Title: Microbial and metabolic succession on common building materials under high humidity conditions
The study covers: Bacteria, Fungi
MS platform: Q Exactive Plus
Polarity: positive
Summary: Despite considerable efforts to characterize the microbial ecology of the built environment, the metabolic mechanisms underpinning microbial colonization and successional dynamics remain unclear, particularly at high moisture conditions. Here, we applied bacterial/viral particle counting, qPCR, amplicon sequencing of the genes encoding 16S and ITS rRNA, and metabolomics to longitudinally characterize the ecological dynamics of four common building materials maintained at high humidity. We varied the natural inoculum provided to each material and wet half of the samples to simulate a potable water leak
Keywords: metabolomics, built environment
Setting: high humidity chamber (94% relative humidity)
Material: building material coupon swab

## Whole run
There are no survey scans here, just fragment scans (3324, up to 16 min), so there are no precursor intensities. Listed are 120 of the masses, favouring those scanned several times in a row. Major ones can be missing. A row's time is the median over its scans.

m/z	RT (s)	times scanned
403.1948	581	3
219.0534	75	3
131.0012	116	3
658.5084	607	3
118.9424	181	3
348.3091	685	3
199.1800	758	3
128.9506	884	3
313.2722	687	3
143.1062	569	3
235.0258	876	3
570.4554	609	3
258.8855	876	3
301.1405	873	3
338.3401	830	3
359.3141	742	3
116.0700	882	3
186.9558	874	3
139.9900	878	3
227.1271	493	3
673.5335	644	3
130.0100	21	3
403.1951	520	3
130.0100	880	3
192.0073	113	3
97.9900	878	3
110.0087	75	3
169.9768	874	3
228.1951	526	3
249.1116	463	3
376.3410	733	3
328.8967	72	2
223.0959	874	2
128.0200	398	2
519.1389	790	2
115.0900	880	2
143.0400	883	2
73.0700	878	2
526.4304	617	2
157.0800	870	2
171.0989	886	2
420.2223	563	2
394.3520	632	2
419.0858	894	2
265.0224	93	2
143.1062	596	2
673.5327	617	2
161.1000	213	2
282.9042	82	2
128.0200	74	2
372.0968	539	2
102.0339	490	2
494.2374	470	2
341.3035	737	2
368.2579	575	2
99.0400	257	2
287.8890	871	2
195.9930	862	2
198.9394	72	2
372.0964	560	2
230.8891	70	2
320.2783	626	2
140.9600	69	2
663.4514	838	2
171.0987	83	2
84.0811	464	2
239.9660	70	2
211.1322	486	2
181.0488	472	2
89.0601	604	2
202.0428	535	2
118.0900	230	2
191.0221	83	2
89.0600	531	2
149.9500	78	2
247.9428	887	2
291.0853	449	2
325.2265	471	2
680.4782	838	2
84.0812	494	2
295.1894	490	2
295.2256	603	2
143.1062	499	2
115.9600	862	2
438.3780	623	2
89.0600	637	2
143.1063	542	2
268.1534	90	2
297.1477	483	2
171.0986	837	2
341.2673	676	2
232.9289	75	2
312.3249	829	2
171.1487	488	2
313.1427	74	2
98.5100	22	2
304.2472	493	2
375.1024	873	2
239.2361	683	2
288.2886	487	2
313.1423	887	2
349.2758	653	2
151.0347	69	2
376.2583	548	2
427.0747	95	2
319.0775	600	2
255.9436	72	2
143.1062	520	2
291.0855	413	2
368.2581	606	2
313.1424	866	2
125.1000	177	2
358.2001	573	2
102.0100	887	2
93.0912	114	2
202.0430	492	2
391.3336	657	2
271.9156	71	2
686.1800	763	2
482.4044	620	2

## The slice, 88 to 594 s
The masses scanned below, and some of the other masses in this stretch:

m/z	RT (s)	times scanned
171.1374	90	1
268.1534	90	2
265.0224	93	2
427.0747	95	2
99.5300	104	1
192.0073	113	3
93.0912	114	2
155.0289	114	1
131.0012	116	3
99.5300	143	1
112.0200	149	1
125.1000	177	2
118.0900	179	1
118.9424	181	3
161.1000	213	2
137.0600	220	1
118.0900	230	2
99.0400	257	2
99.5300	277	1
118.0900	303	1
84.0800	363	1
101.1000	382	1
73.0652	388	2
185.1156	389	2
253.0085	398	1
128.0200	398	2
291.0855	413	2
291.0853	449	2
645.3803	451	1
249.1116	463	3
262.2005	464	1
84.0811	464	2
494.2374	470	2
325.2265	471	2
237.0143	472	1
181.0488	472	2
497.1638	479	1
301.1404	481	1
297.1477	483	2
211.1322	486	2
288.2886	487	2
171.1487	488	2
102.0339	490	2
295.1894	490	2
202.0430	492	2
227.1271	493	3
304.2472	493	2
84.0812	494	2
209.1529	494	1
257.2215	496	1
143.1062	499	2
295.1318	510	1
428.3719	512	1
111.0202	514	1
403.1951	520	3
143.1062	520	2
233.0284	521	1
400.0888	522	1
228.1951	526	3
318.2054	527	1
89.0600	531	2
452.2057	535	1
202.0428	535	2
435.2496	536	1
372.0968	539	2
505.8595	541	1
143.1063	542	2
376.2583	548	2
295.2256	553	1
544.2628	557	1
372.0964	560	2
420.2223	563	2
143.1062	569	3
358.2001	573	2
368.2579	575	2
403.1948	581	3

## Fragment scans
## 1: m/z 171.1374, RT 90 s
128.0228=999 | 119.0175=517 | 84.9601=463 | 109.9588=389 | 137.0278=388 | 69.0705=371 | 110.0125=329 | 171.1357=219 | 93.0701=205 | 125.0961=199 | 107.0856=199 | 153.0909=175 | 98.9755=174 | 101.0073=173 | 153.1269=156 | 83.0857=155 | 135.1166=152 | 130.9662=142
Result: Likely formula C10H18O2 ([M+H]+, ion C10H19O2+). Some main peaks are unassigned, so the spectrum may be mixed.

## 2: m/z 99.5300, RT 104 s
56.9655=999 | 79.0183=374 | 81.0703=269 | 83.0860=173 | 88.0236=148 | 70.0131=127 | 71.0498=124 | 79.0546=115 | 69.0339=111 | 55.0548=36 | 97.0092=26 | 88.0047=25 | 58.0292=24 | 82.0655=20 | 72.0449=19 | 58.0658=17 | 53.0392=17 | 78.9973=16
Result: No confident match or formula.

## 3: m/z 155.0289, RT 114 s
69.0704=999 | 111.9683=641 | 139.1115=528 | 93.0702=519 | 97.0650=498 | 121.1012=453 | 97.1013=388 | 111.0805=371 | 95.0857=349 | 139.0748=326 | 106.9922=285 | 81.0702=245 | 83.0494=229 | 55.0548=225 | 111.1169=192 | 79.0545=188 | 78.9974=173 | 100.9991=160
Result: By mass alone: 79.0545 C6H7+, 55.0548 C4H7+.

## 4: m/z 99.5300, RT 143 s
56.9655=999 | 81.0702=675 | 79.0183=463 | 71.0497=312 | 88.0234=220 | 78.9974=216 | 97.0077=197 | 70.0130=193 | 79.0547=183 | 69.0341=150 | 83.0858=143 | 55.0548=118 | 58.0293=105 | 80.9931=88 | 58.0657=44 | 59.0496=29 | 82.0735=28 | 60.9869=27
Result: No annotation.

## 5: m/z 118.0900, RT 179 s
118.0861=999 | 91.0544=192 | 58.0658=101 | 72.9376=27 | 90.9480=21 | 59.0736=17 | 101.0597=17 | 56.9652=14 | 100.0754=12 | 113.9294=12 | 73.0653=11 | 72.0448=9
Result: Not annotated.

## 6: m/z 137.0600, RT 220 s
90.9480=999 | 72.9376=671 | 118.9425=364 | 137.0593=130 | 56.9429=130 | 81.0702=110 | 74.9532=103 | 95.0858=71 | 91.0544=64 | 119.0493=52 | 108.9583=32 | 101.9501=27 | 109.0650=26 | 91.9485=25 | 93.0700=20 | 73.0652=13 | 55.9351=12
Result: Reads as inorganic or metal-containing ion.

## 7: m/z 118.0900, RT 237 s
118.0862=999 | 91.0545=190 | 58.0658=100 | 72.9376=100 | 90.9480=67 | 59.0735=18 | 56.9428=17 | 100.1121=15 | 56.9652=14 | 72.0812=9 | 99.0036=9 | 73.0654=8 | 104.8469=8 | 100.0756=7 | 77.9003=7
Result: No confident match or formula.

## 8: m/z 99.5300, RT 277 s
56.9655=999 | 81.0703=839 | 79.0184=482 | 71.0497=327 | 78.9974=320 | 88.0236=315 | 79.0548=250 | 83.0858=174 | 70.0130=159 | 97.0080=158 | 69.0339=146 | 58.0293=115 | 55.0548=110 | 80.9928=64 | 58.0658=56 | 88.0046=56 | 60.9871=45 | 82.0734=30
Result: No annotation.

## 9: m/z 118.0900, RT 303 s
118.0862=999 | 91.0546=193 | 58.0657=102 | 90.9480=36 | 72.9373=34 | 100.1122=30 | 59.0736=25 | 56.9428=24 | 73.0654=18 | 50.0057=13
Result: No annotation.

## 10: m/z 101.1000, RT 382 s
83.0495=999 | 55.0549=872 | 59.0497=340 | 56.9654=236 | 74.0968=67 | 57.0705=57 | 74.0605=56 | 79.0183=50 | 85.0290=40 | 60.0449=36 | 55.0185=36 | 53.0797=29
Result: Unassigned.

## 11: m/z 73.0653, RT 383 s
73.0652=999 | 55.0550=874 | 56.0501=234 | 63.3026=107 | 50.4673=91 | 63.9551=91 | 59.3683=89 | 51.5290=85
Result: Likely formula C4H8O ([M+H]+, ion C4H9O+). Likely class: Organooxygen compounds. A better scan would help confirm this.
Peak formulas, by exact mass:
- 55.0550 = C4H7+
- 73.0652 = C4H9O+ precursor
Ranked candidates for C4H8O [M+H]+:
- 0.26 2-methylpropanal, CC(C)C=O
- 0.14 Butanone, CCC(C)=O
- 0.13 Butanal, CCCC=O
- 0.47 other

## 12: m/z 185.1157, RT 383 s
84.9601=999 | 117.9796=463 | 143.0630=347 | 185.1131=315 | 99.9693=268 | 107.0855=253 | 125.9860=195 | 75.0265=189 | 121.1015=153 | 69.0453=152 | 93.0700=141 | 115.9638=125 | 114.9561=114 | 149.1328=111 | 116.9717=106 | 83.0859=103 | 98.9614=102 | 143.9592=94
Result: Composition C10H17O3+; not identified further. A better scan would help confirm this. Some main peaks are unassigned, so the spectrum may be mixed.

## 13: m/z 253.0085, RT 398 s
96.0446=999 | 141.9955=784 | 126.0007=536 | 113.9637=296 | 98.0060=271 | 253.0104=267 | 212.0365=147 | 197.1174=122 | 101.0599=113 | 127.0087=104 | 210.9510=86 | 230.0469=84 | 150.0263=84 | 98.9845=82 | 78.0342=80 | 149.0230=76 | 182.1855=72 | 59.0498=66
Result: Likely Dipyrithione, [O-][n+]1ccccc1SSc1cccc[n+]1[O-] or a close isomer (C10H8N2O2S2, [M+H]+). Likely class: Pyridines and derivatives.
Peak formulas, by exact mass:
- 78.0342 = C5H4N+
- 96.0446 = C5H6NO+
- 98.0060 = C4H4NS+
- 113.9637 = C3NO2S+
- 126.0007 = C5H4NOS+
- 141.9955 = C5H4NO2S+
- 253.0104 = C10H9N2O2S2+ precursor
Ranked candidates for C10H8N2O2S2 [M+H]+:
- 0.44 Dipyrithione, [O-][n+]1ccccc1SSc1cccc[n+]1[O-]
- 0.56 other

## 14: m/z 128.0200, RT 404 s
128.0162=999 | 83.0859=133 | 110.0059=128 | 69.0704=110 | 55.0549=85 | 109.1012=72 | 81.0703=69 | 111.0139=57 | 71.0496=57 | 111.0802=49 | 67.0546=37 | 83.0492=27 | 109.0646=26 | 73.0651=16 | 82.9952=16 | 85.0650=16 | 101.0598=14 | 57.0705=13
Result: Not annotated.

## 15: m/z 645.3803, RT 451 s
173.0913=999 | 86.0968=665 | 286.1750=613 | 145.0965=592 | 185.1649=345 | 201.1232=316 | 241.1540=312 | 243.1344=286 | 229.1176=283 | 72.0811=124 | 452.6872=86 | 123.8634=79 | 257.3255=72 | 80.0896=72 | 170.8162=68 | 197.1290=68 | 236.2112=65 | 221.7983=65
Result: By mass alone: 145.0965 C6H13N2O2+, 86.0968 C5H12N+, 72.0811 C4H10N+.

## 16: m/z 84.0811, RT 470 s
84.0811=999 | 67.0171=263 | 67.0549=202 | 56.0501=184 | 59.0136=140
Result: Likely formula C5H9N ([M+H]+, ion C5H10N+).

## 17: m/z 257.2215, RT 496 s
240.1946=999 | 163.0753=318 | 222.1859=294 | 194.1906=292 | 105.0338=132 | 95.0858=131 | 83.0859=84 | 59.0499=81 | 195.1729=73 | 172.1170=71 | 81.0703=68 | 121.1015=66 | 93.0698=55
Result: Likely formula C14H25NO2 ([M+NH4]+, ion C14H29N2O2+).
Peak formulas, by exact mass:
- 59.0499 = C3H7O+
- 81.0703 = C6H9+
- 83.0859 = C6H11+
- 93.0698 = C7H9+
- 95.0858 = C7H11+
- 105.0338 = C7H5O+
- 121.1015 = C9H13+
- 194.1906 = C13H24N+
- 195.1729 = C13H23O+
- 222.1859 = C14H24NO+
- 240.1946 = C14H26NO2+

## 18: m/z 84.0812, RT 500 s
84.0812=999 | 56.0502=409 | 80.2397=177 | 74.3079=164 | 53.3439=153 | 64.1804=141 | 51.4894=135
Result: Best ion formula, uncertain: C5H10N+. A better scan would help confirm this.

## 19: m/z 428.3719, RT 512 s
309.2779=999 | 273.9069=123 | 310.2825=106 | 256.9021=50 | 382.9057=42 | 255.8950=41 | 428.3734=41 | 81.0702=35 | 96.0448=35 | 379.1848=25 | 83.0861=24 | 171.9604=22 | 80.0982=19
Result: Tentatively CCCCCCCCC=CCCCCCCCC(=O)OCC[N+](C)(CCO)CCO or a related isomer (C25H50NO4, [M]+).
Peak formulas, by exact mass:
- 309.2779 = C20H37O2+
- 428.3734 = C25H50NO4+ precursor

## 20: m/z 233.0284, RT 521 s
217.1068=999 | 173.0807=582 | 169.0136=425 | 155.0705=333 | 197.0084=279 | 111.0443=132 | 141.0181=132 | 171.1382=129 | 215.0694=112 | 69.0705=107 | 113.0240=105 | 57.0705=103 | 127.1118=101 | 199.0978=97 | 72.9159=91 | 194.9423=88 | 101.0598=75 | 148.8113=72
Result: Likely formula C8H8O8 ([M+H]+, ion C8H9O8+). Some main peaks are unassigned, so the spectrum may be mixed.

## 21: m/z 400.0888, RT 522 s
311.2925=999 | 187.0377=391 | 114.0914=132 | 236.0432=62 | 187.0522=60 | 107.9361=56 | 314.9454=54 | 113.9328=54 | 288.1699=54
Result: Composition C20H15N3NaO5+; not identified further. This ion alone may not settle the call. Some main peaks are unassigned, so the spectrum may be mixed.

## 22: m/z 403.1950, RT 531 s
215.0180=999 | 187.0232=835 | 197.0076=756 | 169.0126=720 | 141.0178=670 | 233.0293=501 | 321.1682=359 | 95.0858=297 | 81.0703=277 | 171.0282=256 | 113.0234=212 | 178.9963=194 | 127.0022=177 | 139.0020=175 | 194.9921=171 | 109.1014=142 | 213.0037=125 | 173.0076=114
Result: Tentative formulas, best first: C19H31O9+, score 0.60. The first would be C19H30O9 as [M+H]+. If C19H31O9+: assigned ions: 321.1682 C18H25O5+, 233.0293 C8H9O8+, 215.0180 C8H7O7+, 213.0037 C8H5O7+, 197.0076 C8H5O6+, 187.0232 C7H7O6+, 173.0076 C6H5O6+, 171.0282 C7H7O5+, 169.0126 C7H5O5+, 141.0178 C6H5O4+, 127.0022 C5H3O4+, 113.0234 C5H5O3+, 109.1014 C8H13+, 95.0858 C7H11+, 81.0703 C6H9+.

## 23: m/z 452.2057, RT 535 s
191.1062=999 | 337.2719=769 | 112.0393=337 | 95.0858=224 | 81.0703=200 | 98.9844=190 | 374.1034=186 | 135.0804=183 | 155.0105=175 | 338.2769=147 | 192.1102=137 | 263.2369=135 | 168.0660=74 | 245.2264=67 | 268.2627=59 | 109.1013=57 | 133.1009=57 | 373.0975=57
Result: By mass alone: 133.1009 C10H13+, 112.0393 C5H6NO2+, 109.1013 C8H13+, 95.0858 C7H11+, 81.0703 C6H9+.

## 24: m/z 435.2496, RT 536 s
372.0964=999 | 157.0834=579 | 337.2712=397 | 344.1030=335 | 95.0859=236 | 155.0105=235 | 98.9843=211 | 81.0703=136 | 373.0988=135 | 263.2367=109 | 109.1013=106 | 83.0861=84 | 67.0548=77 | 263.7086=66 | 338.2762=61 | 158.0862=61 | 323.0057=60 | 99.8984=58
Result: Best ion formula, uncertain: C21H40O7P+. Some main peaks are unassigned, so the spectrum may be mixed.

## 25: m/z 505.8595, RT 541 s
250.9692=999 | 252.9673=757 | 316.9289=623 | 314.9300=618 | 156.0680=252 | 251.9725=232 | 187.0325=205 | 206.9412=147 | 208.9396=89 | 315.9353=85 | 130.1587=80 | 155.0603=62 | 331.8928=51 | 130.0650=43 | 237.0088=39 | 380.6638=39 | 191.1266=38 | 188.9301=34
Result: Reads as inorganic or metal-containing ion.

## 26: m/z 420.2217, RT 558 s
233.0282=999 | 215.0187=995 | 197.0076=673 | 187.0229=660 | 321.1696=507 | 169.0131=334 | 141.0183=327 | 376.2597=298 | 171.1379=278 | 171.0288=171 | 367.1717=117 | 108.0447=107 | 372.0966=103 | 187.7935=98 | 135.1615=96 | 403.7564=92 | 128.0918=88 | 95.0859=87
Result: Likely formula C19H30O9 ([M+NH4]+, ion C19H34NO9+).
Peak formulas, by exact mass:
- 95.0859 = C7H11+
- 141.0183 = C6H5O4+
- 169.0131 = C7H5O5+
- 171.0288 = C7H7O5+
- 171.1379 = C10H19O2+
- 187.0229 = C7H7O6+
- 197.0076 = C8H5O6+
- 215.0187 = C8H7O7+
- 233.0282 = C8H9O8+
- 321.1696 = C18H25O5+

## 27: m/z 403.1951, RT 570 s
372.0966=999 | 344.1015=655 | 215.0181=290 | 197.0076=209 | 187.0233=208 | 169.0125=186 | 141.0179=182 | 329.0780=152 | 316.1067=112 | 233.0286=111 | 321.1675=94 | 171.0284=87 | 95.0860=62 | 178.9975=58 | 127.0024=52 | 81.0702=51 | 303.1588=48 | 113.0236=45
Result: Best ion formula, uncertain: C19H31O9+. This ion alone may not settle the call. Some main peaks are unassigned, so the spectrum may be mixed.

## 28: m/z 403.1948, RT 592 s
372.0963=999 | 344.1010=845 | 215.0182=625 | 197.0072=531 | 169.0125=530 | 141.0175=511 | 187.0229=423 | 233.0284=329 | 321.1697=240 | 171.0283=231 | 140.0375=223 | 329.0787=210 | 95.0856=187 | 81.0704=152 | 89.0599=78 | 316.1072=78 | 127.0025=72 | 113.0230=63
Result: By mass alone: 127.0025 C5H3O4+, 113.0230 C5H5O3+, 95.0856 C7H11+, 89.0599 C4H9O2+, 81.0704 C6H9+.

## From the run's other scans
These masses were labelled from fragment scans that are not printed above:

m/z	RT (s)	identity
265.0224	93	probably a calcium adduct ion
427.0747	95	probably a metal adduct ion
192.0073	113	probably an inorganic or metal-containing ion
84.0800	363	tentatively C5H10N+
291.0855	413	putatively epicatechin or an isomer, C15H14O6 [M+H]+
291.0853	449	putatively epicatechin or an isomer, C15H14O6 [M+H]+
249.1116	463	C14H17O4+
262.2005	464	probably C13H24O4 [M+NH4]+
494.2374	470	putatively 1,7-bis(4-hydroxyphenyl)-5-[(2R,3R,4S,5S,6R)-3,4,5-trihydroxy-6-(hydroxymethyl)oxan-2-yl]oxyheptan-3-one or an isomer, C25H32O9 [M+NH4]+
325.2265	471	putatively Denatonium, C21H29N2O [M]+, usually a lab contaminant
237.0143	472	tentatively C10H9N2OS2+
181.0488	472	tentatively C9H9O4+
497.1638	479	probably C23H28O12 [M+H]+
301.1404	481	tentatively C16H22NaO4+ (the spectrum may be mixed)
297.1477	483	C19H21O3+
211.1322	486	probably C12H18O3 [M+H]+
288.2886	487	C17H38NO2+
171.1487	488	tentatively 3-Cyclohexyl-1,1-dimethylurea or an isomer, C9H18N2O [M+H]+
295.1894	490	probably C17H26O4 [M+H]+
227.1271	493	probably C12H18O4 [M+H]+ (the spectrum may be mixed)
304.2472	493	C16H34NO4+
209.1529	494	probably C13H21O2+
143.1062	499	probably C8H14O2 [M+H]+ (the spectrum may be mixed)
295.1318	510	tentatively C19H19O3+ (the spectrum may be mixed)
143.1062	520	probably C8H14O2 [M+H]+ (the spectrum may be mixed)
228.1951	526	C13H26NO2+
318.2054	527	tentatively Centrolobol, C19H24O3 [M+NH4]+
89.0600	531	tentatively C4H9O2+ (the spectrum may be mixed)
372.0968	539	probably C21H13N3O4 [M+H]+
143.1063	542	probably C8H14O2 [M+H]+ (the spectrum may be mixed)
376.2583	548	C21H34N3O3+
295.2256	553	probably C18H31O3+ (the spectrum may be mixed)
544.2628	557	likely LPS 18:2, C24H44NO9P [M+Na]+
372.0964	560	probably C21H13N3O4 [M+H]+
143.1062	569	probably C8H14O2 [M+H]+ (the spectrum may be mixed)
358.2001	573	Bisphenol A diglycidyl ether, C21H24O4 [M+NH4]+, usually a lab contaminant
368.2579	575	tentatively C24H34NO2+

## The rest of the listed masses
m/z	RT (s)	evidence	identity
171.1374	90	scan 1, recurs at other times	probably C10H18O2 [M+H]+ (the spectrum may be mixed) (perhaps background, or a peak's tail)
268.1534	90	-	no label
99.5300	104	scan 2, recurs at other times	no label (perhaps background, or a peak's tail)
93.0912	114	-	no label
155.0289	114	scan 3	no label
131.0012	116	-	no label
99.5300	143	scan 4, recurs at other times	no label (perhaps background, or a peak's tail)
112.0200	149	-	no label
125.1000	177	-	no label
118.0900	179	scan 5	no label
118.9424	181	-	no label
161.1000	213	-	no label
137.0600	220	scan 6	probably an inorganic or metal-containing ion
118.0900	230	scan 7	no label
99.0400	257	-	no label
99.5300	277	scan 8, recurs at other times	no label (perhaps background, or a peak's tail)
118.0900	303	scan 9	no label
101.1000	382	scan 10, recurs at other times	no label (perhaps background, or a peak's tail)
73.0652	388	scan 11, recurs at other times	probably C4H8O [M+H]+ (perhaps background, or a peak's tail)
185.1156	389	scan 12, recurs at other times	probably C10H17O3+ (the spectrum may be mixed) (perhaps background, or a peak's tail)
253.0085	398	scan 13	likely Dipyrithione or an isomer, C10H8N2O2S2 [M+H]+, usually a lab contaminant
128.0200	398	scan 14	no label
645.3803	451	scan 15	no label
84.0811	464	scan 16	probably C5H9N [M+H]+
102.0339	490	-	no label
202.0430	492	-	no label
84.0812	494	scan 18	tentatively C5H10N+
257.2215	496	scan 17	probably C14H25NO2 [M+NH4]+
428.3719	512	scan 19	tentatively CCCCCCCCC=CCCCCCCCC(=O)OCC[N+](C)(CCO)CCO or an isomer, C25H50NO4 [M]+, usually a lab contaminant
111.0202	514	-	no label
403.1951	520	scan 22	no label
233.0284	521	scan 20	probably C8H8O8 [M+H]+ (the spectrum may be mixed)
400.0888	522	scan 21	probably C20H15N3NaO5+ (the spectrum may be mixed)
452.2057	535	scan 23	no label
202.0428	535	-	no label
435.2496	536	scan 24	tentatively C21H40O7P+ (the spectrum may be mixed)
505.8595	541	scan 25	probably an inorganic or metal-containing ion
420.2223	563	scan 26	probably C19H30O9 [M+NH4]+
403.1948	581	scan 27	tentatively C19H31O9+ (the spectrum may be mixed)